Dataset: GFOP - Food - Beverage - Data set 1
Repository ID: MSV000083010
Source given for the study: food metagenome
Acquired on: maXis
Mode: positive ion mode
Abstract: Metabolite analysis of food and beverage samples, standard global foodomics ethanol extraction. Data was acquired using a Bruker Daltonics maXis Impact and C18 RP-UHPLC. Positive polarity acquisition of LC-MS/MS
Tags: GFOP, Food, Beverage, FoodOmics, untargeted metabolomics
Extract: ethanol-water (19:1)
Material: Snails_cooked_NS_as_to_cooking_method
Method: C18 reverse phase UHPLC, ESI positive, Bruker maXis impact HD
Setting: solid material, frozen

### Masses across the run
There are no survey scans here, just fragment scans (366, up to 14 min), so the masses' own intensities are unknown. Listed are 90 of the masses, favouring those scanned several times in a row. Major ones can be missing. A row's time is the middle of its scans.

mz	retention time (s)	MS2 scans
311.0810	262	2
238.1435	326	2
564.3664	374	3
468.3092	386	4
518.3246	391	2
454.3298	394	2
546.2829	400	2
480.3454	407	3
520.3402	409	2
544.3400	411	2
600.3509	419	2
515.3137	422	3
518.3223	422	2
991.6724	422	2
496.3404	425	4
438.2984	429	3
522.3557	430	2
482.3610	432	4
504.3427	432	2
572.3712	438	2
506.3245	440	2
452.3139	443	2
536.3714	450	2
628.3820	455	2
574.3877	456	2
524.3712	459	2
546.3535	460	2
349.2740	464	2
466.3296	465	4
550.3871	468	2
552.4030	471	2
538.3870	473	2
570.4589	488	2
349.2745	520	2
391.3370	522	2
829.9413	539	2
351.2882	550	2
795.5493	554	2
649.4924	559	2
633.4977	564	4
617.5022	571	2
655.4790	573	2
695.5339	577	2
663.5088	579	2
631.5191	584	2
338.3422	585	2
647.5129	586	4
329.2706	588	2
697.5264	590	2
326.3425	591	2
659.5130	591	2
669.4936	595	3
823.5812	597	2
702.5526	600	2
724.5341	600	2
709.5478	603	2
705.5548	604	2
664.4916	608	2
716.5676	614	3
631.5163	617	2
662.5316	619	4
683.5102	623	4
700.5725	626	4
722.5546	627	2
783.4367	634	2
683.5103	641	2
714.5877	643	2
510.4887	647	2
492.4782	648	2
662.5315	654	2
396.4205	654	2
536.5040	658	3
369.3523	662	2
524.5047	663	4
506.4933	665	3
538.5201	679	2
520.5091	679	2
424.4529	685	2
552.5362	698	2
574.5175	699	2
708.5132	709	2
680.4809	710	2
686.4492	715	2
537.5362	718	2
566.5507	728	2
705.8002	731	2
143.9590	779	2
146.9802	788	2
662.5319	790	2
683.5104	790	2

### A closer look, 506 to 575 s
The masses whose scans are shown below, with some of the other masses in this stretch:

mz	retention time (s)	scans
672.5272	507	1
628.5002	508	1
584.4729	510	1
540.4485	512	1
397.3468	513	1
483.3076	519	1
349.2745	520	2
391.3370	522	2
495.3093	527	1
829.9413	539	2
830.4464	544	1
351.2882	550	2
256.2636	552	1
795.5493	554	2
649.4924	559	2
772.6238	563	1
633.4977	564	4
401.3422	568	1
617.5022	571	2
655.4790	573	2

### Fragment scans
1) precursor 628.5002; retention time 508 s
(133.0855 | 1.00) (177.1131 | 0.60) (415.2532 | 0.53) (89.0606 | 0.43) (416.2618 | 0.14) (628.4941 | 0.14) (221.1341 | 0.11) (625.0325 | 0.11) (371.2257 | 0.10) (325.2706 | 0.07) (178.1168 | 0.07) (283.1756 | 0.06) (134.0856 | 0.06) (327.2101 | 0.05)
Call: Likely formula C32H66O10 ([M+NH4]+, ion C32H70NO10+).
Annotated peaks: 89.0606 C4H9O2+ | 133.0855 C6H13O3+ | 177.1131 C8H17O4+ | 283.1756 C12H27O7+ | 415.2532 C18H39O10+ | 628.4941 precursor
Possible structures for C32H66O10 [M+NH4]+ (probability): 0.29 CCCCCCCCCCCCCCOCCOCCOCCOCCOCCOCCOCCOCCOCCO | 0.04 CCCCCCCCCCCCC(C)OCCOCCOCCOCCOCCOCCOCCOCCOCCO (in silico) | 0.67 not listed

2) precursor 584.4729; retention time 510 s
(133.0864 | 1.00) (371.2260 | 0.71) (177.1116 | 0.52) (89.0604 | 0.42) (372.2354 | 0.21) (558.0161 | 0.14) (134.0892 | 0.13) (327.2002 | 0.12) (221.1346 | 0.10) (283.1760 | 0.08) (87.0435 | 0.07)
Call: Best ion formula, uncertain: C30H66NO9+. Class: Organooxygen compounds.
Annotated peaks: 87.0435 C4H7O2+ | 89.0604 C4H9O2+ | 133.0864 C6H13O3+ | 177.1116 C8H17O4+ | 283.1760 C12H27O7+ | 327.2002 C14H31O8+
Possible structures for C30H62O9 [M+NH4]+ (probability): 0.47 CCCCCCCCCCCCCCOCCOCCOCCOCCOCCOCCOCCOCCO | 0.53 not listed

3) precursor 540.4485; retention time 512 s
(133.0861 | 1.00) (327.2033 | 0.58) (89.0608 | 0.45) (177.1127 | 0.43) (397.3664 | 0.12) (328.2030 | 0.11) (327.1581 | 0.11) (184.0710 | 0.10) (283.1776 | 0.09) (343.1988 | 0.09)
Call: Best ion formula, uncertain: C28H62NO8+. This scan alone may not settle the call.
Annotated peaks: 397.3664 C25H49O3+
Possible structures for C28H58O8 [M+NH4]+ (probability): 0.33 CCCCCCCCCCCCCCOCCOCCOCCOCCOCCOCCOCCO | 0.67 not listed

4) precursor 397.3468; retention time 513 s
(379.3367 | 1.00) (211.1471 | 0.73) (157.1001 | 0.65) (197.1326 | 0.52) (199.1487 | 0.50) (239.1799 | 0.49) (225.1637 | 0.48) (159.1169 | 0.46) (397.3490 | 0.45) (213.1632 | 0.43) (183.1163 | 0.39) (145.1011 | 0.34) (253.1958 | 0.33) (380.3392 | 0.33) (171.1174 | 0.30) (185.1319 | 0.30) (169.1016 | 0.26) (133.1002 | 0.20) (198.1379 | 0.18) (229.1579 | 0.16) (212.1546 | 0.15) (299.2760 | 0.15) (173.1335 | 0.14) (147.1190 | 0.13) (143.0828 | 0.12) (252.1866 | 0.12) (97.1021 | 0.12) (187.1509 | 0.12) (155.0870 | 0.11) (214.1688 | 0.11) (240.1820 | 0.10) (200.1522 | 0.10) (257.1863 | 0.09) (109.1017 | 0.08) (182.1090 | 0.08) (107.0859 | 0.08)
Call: Ion formula C28H45O+; adduct and structure open. Class: Steroids and steroid derivatives.
Annotated peaks: 97.1021 C7H13+ | 107.0859 C8H11+ | 109.1017 C8H13+ | 145.1011 C11H13+ | 159.1169 C12H15+ | 169.1016 C13H13+ | 171.1174 C13H15+ | 173.1335 C13H17+ | 183.1163 C14H15+ | 185.1319 C14H17+ | 197.1326 C15H17+ | 199.1487 C15H19+ | 213.1632 C16H21+ | 225.1637 C17H21+ | 229.1579 C16H21O+ | 239.1799 C18H23+ | 252.1866 C19H24+• | 253.1958 C19H25+ | 379.3367 C28H43+ (loss of H2O) | 397.3490 precursor

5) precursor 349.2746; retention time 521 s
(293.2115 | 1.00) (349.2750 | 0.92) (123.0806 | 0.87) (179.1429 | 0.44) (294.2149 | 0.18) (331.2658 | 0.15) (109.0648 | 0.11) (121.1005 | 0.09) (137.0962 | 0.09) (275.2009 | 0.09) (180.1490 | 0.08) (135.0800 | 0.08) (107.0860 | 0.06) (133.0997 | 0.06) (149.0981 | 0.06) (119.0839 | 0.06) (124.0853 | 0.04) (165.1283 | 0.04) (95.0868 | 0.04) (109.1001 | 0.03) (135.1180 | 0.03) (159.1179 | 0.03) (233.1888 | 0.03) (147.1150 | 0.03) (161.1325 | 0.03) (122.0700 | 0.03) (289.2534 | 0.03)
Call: Likely formula C22H36O3 ([M+H]+, ion C22H37O3+).
Annotated peaks: 107.0860 C8H11+ | 109.0648 C7H9O+ | 121.1005 C9H13+ | 123.0806 C8H11O+ | 135.0800 C9H11O+ | 137.0962 C9H13O+ | 179.1429 C12H19O+ | 275.2009 C18H27O2+ (loss of C4H10O) | 293.2115 C18H29O3+ (loss of C4H8) | 349.2750 precursor
Possible structures for C22H36O3 [M+H]+ (probability): 0.24 CCCC=Cc1oc(CCCCCCCCCCC(=O)O)c(C)c1C | 0.76 not listed

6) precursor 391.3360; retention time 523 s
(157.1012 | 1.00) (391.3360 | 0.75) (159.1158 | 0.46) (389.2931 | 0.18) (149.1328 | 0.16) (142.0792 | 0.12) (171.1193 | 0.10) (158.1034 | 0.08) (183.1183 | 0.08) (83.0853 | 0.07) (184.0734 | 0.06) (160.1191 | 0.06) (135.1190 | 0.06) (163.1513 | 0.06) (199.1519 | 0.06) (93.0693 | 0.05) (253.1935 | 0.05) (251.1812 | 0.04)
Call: Small ions: 157.1012 C12H13+, 149.1328 C11H17+, 93.0693 C7H9+, 83.0853 C6H11+.

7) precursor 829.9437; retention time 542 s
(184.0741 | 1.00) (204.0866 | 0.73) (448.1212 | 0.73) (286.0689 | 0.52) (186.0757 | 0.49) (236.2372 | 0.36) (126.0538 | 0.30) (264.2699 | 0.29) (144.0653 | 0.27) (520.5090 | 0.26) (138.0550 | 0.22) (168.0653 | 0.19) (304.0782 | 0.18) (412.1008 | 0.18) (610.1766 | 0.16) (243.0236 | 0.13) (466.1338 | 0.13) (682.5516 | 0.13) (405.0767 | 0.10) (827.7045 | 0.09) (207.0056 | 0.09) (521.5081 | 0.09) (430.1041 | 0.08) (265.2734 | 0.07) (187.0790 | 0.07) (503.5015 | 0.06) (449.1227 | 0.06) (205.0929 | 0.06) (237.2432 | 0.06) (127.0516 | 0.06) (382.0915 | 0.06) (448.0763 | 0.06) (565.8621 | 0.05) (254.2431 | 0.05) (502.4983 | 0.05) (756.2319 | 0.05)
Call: Small ions: 168.0653 C8H10NO3+, 144.0653 C6H10NO3+, 138.0550 C7H8NO2+.

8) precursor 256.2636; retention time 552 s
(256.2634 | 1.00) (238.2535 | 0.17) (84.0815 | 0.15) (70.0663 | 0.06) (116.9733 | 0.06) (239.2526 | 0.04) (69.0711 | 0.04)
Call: Likely formula C16H33NO ([M+H]+, ion C16H34NO+). This scan alone may not settle the call.
Annotated peaks: 84.0815 C5H10N+ | 238.2535 C16H32N+ (loss of H2O) | 256.2634 precursor

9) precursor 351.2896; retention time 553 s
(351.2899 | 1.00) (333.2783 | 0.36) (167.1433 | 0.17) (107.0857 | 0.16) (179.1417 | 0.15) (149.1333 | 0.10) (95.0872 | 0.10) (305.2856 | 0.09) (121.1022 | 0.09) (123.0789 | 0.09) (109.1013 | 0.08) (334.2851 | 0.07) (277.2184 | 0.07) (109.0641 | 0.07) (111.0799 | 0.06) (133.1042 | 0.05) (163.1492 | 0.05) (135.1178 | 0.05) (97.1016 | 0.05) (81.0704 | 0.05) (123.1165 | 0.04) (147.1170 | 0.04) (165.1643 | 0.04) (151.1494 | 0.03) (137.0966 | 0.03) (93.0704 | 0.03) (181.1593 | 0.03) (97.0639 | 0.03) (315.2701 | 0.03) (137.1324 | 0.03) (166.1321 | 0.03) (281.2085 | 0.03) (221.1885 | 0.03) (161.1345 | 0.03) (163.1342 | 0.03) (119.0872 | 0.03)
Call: Tentatively 3,4-Dimethyl-5-pentyl-2-furanundecanoic acid, CCCCCc1oc(CCCCCCCCCCC(=O)O)c(C)c1C or a related isomer (C22H38O3, [M+H]+).
Annotated peaks: 81.0704 C6H9+ | 93.0704 C7H9+ | 97.0639 C6H9O+ | 97.1016 C7H13+ | 107.0857 C8H11+ | 109.0641 C7H9O+ | 109.1013 C8H13+ | 111.0799 C7H11O+ | 121.1022 C9H13+ | 123.1165 C9H15+ | 135.1178 C10H15+ | 137.0966 C9H13O+ | 137.1324 C10H17+ | 147.1170 C11H15+ | 149.1333 C11H17+ | 165.1643 C12H21+ | 167.1433 C11H19O+ | 181.1593 C12H21O+ | 333.2783 C22H37O2+ (loss of H2O) | 351.2899 precursor
Possible structures for C22H38O3 [M+H]+ (probability): 0.41 3,4-Dimethyl-5-pentyl-2-furanundecanoic acid, CCCCCc1oc(CCCCCCCCCCC(=O)O)c(C)c1C | 0.04 11-(5-hexyl-4-methylfuran-2-yl)undecanoic acid, CCCCCCc1oc(CCCCCCCCCCC(=O)O)cc1C | 0.55 not listed

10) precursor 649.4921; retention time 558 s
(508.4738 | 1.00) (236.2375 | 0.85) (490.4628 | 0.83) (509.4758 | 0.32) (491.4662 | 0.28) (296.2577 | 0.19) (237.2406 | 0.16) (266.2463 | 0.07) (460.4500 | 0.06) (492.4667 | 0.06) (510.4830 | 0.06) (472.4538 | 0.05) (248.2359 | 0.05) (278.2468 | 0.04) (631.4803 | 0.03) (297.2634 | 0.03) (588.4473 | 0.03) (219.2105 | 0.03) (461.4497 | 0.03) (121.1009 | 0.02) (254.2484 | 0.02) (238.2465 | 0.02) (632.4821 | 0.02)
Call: A weak lead: PE-Cer 32:1;O3, C34H69N2O7P, [M+H]+.
Annotated peaks: 236.2375 C16H30N+ | 296.2577 C18H34NO2+ | 460.4500 C31H58NO+ | 490.4628 C32H60NO2+ | 508.4738 C32H62NO3+

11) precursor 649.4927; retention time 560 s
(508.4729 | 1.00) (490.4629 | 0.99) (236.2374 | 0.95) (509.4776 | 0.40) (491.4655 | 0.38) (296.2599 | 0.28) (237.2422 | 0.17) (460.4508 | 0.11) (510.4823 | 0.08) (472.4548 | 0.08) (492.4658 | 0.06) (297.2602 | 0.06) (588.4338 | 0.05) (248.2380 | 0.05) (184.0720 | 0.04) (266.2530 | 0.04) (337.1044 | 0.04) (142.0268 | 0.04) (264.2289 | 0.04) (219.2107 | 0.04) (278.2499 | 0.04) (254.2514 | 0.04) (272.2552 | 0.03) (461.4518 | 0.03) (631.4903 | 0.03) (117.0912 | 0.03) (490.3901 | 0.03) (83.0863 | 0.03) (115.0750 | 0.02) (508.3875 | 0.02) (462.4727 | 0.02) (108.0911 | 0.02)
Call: A weak lead: PE-Cer 32:1;O3, C34H69N2O7P, [M+H]+.
Annotated peaks: 142.0268 C2H9NO4P+ | 236.2374 C16H30N+ | 248.2380 C17H30N+ | 460.4508 C31H58NO+ | 490.4629 C32H60NO2+ | 508.4729 C32H62NO3+

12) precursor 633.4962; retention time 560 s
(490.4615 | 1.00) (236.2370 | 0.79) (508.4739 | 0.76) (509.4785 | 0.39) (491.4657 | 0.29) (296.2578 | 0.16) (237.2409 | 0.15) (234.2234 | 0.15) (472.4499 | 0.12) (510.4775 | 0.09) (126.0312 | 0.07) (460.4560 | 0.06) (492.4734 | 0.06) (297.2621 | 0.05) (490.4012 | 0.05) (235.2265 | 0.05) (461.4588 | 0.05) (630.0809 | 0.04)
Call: Likely the lipid PE-Cer 32:1;O2 (C34H69N2O6P, [M+H]+).
Annotated peaks: 126.0312 C2H9NO3P+ | 236.2370 C16H30N+ | 296.2578 C18H34NO2+ | 472.4499 C32H58NO+ | 490.4012 C27H57NO4P+ | 490.4615 C32H60NO2+ | 508.4739 C32H62NO3+

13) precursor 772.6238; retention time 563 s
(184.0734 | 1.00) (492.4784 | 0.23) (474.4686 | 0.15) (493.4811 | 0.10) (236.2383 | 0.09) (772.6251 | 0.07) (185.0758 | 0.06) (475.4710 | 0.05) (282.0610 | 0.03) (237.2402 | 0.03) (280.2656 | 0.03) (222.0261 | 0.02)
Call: ether phosphatidylcholine; PC O-36:2; C44H86NO7P; [M+H]+.
Annotated peaks: 236.2383 C16H30N+ | 474.4686 C32H60NO+ | 492.4784 C32H62NO2+ | 772.6251 precursor

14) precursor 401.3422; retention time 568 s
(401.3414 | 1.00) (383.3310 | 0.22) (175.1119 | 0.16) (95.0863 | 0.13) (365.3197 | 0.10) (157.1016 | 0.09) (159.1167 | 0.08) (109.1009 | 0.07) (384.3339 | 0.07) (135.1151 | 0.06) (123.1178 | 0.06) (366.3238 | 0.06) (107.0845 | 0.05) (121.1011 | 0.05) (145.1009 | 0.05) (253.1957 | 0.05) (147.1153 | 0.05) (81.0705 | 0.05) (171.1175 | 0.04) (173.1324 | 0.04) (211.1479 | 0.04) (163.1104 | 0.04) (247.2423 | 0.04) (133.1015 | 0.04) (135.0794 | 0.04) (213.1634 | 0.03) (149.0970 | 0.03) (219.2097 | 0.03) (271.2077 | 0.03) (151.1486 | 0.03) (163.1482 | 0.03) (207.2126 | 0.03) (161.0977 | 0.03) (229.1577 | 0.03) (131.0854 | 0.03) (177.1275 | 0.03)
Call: Ion formula C27H45O2+; adduct and structure open.
Annotated peaks: 81.0705 C6H9+ | 95.0863 C7H11+ | 109.1009 C8H13+ | 121.1011 C9H13+ | 123.1178 C9H15+ | 131.0854 C10H11+ | 133.1015 C10H13+ | 145.1009 C11H13+ | 149.0970 C10H13O+ | 151.1486 C11H19+ | 157.1016 C12H13+ | 159.1167 C12H15+ | 163.1482 C12H19+ | 171.1175 C13H15+ | 173.1324 C13H17+ | 175.1119 C12H15O+ | 177.1275 C12H17O+ | 211.1479 C16H19+ | 213.1634 C16H21+ | 247.2423 C18H31+ | 365.3197 C27H41+ (loss of 2 H2O) | 383.3310 C27H43O+ (loss of H2O) | 401.3414 precursor
Possible structures for C27H44O2 [M+H]+ (probability): 0.09 7-Oxocholesterol, CC(C)CCCC(C)C1CCC2C3C(=O)C=C4CC(O)CCC4(C)C3CCC12C | 0.08 alfacalcidol, C=C1C(=CC=C2CCCC3(C)C2CCC3C(C)CCCC(C)C)CC(O)CC1O | 0.03 Calcidiol, C=C1CCC(O)CC1=CC=C1CCCC2(C)C1CCC2C(C)CCCC(C)(C)O | 0.80 not listed

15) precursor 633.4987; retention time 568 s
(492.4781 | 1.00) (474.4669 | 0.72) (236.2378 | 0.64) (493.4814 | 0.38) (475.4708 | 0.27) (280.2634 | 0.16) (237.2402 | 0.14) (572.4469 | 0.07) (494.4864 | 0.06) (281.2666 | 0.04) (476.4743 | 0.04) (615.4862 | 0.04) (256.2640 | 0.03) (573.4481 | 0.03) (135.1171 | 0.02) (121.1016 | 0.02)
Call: Likely the lipid PE-Cer 32:1;O2 (C34H69N2O6P, [M+H]+).
Annotated peaks: 236.2378 C16H30N+ | 280.2634 C18H34NO+ | 474.4669 C32H60NO+ | 492.4781 C32H62NO2+

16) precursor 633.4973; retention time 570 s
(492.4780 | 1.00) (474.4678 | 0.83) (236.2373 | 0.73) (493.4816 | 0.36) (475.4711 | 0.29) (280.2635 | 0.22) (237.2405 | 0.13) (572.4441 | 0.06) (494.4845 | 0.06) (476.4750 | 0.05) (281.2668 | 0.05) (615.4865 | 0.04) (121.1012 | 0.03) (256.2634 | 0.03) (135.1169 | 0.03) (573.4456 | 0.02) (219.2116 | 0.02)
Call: Likely the lipid PE-Cer 32:1;O2 (C34H69N2O6P, [M+H]+).
Annotated peaks: 236.2373 C16H30N+ | 280.2635 C18H34NO+ | 474.4678 C32H60NO+ | 492.4780 C32H62NO2+ | 572.4441 C32H63NO5P+ (loss of C2H7NO) | 615.4865 C34H68N2O5P+ (loss of H2O)

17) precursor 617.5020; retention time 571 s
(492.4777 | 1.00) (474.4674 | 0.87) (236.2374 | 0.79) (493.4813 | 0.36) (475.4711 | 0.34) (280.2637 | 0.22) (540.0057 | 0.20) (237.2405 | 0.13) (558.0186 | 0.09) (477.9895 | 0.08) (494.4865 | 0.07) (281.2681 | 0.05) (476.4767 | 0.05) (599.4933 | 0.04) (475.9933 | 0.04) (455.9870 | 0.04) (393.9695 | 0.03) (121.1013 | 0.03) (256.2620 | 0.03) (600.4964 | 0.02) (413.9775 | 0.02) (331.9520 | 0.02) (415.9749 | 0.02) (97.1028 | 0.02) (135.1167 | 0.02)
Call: Likely formula C34H69N2O5P ([M+H]+, ion C34H70N2O5P+). Class: Sphingolipids.
Annotated peaks: 236.2374 C16H30N+ | 280.2637 C18H34NO+ | 474.4674 C32H60NO+ | 492.4777 C32H62NO2+ | 599.4933 C34H68N2O4P+ (loss of H2O)
Possible structures for C34H69N2O5P [M+H]+ (probability): 0.22 CCCCCCCCCCCC=CC(O)C(COP(=O)(O)CCN)NC(=O)CCCCCCCCCCCCCCC (in silico) | 0.78 not listed

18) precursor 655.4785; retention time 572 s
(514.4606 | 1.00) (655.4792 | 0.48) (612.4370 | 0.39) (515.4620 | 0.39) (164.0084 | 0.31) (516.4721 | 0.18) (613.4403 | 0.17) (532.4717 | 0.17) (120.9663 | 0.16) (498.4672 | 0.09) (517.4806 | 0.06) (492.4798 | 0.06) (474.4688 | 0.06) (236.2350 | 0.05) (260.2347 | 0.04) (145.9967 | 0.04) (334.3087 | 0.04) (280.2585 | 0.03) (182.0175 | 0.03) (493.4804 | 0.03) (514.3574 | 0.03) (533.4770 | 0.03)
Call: Likely formula C34H69N2O6P ([M+Na]+, ion C34H69N2NaO6P+).
Annotated peaks: 164.0084 C2H8NNaO4P+ | 236.2350 C14H31NNa+ | 474.4688 C32H60NO+ | 514.4606 C32H61NNaO2+ | 532.4717 C32H63NNaO3+ | 612.4370 C32H64NNaO6P+ (loss of C2H5N) | 655.4792 precursor

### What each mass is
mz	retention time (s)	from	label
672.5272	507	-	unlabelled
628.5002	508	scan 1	probably C32H66O10 [M+NH4]+
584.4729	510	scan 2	tentatively C30H66NO9+
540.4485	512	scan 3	tentatively C28H62NO8+
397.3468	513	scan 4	C28H45O+
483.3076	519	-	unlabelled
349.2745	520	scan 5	probably C22H36O3 [M+H]+
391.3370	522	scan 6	unlabelled
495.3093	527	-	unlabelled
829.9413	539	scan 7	unlabelled
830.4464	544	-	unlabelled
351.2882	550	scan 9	tentatively 3,4-Dimethyl-5-pentyl-2-furanundecanoic acid or an isomer, C22H38O3 [M+H]+
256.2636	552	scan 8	probably C16H33NO [M+H]+
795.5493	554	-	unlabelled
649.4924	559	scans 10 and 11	tentatively PE-Cer 32:1;O3, C34H69N2O7P [M+H]+
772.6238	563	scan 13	PC O-36:2, C44H86NO7P [M+H]+
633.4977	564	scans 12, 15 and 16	likely PE-Cer 32:1;O2, C34H69N2O6P [M+H]+
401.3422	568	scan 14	C27H45O2+
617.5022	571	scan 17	probably C34H69N2O5P [M+H]+
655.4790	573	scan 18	probably C34H69N2O6P [M+Na]+